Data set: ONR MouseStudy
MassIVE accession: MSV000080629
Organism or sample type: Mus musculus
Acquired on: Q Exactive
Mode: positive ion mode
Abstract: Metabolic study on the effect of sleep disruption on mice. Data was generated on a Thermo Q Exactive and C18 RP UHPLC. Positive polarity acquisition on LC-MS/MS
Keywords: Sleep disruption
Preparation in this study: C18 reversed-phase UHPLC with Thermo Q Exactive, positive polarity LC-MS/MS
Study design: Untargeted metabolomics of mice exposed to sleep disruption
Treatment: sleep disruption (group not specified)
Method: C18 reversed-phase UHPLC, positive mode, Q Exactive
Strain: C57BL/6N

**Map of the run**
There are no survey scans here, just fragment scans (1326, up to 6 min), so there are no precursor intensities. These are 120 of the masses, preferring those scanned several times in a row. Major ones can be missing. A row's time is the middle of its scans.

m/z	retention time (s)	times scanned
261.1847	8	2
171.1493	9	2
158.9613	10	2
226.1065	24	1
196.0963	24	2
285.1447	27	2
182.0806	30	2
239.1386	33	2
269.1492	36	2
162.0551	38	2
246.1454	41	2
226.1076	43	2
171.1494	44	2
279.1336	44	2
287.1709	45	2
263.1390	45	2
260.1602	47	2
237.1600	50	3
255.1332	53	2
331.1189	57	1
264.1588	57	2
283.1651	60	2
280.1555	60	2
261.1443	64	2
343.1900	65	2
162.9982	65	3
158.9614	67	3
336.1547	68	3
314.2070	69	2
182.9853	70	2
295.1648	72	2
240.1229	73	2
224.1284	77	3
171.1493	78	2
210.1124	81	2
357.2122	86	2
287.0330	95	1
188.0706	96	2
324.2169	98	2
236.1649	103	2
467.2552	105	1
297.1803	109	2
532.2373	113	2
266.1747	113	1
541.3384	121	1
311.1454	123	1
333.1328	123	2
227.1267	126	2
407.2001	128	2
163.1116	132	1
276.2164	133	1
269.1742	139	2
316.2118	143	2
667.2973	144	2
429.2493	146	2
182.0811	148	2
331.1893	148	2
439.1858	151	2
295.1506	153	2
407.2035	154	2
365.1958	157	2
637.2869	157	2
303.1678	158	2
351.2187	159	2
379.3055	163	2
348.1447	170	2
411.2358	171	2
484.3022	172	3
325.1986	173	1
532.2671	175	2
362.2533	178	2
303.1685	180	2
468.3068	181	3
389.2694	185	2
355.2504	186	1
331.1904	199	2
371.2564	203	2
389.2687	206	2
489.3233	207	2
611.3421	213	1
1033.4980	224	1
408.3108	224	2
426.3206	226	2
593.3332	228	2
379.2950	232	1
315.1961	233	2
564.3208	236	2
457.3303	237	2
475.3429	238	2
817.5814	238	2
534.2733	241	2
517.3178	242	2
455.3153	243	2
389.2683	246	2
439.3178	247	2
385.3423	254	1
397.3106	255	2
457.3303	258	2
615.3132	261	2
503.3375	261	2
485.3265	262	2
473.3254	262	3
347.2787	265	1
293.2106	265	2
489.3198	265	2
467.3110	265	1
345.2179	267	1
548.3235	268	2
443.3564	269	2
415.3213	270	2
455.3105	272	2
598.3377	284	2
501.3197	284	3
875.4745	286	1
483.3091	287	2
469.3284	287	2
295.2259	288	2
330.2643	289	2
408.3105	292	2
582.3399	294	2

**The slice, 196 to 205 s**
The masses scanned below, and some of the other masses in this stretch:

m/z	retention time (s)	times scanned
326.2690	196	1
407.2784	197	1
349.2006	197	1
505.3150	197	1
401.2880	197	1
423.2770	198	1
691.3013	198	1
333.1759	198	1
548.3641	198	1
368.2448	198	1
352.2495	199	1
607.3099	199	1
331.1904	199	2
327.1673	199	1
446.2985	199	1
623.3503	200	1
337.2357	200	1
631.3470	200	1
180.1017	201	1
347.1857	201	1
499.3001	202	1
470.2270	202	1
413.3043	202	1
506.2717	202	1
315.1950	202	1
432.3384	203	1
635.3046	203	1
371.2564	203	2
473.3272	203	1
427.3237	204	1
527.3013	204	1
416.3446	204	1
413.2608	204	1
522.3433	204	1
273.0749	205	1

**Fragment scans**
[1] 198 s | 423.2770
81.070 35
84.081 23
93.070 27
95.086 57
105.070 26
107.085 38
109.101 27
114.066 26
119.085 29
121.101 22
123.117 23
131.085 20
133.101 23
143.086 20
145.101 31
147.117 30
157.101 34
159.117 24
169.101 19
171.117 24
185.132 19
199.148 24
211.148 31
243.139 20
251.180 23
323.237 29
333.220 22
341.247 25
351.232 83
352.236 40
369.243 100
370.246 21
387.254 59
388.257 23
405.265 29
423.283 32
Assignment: By mass alone: 157.101 C12H13+, 145.101 C11H13+, 107.085 C8H11+, 95.086 C7H11+, 81.070 C6H9+. Candidate ion formulas, none certain: C25H35N4O2+ 0.10.

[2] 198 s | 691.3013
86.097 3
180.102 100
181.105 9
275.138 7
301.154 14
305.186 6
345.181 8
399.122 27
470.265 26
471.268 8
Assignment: Candidate ion formulas, none certain: C29H47N4O15+ 0.11.

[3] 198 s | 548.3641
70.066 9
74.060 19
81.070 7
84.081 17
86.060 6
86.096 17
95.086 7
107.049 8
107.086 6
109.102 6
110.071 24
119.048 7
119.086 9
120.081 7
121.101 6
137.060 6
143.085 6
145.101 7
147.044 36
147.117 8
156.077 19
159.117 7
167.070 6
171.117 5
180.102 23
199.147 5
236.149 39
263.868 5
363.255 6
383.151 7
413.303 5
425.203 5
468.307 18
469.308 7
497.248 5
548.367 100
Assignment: Ion formula probably C24H54NO12+. This spectrum alone may not be enough to confirm it.

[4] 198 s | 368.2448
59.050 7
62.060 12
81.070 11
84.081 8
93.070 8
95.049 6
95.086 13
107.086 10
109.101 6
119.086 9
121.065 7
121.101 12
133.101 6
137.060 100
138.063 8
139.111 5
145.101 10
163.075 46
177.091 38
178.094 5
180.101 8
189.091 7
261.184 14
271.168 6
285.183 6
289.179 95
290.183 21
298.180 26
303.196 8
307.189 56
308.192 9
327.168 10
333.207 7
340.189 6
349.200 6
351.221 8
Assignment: Ion formula probably C20H34NO5+. This scan alone may not settle the call.

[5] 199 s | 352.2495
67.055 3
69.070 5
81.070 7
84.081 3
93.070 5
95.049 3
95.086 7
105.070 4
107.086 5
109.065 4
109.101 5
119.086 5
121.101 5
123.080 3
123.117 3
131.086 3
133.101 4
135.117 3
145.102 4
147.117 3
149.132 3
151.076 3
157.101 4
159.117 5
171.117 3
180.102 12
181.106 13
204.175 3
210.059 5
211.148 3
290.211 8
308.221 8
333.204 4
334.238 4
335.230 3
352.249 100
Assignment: Peaks explained: 308.221 C18H30NO3+, 290.211 C18H28NO2+, 180.102 C10H14NO2+. Ion formula probably C20H34NO4+.

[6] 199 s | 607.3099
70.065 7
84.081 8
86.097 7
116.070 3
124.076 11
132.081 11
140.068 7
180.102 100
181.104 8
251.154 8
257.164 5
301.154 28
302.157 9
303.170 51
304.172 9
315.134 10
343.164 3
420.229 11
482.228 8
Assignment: Peaks explained: 303.170 C17H23N2O3+, 301.154 C17H21N2O3+, 180.102 C10H14NO2+. C33H43N4O7+; most likely C33H42N4O7 as [M+H]+. No structure assigned.

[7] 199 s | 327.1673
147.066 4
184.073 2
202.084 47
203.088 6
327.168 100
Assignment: Ion formula probably C17H24N2NaO3+.

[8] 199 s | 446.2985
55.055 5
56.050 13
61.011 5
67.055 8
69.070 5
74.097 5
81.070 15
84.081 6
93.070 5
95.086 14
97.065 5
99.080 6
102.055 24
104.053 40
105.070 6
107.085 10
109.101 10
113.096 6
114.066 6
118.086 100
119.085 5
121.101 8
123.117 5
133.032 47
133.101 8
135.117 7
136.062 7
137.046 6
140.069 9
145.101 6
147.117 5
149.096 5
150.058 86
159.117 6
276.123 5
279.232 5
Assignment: By mass alone: 118.086 C5H12NO2+, 102.055 C4H8NO2+, 95.086 C7H11+, 81.070 C6H9+, 56.050 C3H6N+.

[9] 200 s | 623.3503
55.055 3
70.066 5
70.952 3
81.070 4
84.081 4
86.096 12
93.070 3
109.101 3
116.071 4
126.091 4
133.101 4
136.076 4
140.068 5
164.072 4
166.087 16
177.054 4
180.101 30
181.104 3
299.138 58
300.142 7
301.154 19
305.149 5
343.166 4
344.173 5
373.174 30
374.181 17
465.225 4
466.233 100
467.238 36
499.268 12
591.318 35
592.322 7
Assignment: By mass alone: 86.096 C5H12N+, 70.066 C4H8N+.

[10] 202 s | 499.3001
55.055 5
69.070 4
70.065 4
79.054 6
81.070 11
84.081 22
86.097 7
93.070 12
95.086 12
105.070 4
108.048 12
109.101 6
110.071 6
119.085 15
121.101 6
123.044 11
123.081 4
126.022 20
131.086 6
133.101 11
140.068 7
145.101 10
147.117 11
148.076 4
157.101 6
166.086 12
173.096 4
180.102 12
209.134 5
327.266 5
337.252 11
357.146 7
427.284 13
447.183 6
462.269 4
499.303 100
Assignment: By mass alone: 119.085 C9H11+, 95.086 C7H11+, 93.070 C7H9+, 84.081 C5H10N+, 81.070 C6H9+. Commonly read as 84.081 (lysine or pipecolate immonium), though other structures fit.

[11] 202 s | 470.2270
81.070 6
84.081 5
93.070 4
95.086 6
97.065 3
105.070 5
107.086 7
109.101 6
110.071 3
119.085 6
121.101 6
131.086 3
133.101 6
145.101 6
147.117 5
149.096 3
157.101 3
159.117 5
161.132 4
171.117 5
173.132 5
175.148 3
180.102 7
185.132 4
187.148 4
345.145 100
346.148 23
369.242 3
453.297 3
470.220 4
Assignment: By mass alone: 119.085 C9H11+, 109.101 C8H13+, 107.086 C8H11+, 95.086 C7H11+, 81.070 C6H9+.

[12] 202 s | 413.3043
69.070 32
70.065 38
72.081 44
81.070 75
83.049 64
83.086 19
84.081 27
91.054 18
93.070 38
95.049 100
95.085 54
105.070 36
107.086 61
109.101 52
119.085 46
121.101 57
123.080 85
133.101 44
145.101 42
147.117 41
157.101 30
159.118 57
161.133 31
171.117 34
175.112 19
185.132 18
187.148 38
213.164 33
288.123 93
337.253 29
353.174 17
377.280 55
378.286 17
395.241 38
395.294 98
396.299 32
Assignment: Precursor loses H2O to 395.294. By mass alone: 123.080 C8H11O+, 107.086 C8H11+, 95.049 C6H7O+, 83.049 C5H7O+, 81.070 C6H9+.

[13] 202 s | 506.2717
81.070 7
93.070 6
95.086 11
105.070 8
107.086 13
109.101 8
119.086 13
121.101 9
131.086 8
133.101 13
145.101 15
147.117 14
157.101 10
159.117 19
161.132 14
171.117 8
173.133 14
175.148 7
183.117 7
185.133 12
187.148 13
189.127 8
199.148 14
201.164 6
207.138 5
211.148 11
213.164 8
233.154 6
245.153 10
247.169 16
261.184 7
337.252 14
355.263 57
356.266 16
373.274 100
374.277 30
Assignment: By mass alone: 173.133 C13H17+, 161.132 C12H17+, 159.117 C12H15+, 147.117 C11H15+, 145.101 C11H13+.

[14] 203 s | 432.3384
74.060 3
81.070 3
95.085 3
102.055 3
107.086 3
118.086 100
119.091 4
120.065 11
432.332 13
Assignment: By mass alone: 120.065 C4H10NO3+, 118.086 C5H12NO2+.

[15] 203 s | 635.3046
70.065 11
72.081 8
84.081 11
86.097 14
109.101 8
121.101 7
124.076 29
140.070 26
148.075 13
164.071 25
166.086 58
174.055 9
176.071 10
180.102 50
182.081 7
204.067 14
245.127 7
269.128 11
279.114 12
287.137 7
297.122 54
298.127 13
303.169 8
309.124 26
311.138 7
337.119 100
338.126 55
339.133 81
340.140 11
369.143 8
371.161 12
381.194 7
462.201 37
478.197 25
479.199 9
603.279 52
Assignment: Precursor loses CH4O to 603.279. Peaks explained: 603.279 C33H39N4O7+, 339.133 C19H19N2O4+, 337.119 C19H17N2O4+, 297.122 C17H17N2O3+, 180.102 C10H14NO2+, 166.086 C9H12NO2+. C34H43N4O8+; most likely C34H42N4O8 as [M+H]+. No structure assigned.
Candidates for C34H42N4O8 [M+H]+, with the chance of each:
12% CCC1=C(C)C(Cc2[nH]c(C3c4[nH]c(CC5NC(=O)C(C)=C5CCO)c(C)c4C(=O)C3C(=O)OC)c(CCC(=O)O)c2C)NC1=O (in silico)
88% none of these

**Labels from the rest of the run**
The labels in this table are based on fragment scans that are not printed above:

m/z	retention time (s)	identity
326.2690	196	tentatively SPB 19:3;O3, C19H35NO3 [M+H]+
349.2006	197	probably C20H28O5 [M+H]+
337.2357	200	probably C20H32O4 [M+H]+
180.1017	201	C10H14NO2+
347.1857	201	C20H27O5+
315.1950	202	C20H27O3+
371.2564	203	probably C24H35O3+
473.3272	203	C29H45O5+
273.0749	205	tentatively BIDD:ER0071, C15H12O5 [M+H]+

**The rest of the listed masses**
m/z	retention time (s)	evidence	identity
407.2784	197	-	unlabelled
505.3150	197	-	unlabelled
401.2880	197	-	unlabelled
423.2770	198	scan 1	unlabelled
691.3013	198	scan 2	unlabelled
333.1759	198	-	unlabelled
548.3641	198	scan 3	tentatively C24H54NO12+
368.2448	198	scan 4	tentatively C20H34NO5+
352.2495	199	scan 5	tentatively C20H34NO4+
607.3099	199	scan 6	probably C33H42N4O7 [M+H]+
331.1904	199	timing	probably [M+H-H2O]+ of the molecule that gives 349.2006 (C20H28O5)
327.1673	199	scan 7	tentatively C17H24N2NaO3+
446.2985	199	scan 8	unlabelled
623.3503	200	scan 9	unlabelled
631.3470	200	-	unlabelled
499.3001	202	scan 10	unlabelled
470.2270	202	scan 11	unlabelled
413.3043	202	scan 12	unlabelled
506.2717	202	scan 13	unlabelled
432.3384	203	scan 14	unlabelled
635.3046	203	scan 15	probably C34H42N4O8 [M+H]+
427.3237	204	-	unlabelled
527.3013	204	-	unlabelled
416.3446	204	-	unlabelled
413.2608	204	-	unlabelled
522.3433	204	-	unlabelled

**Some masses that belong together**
- At 197 s, 2 masses probably come from one molecule, C20H28O5: 349.2006 [M+H]+ and 331.1904 [M+H-H2O]+.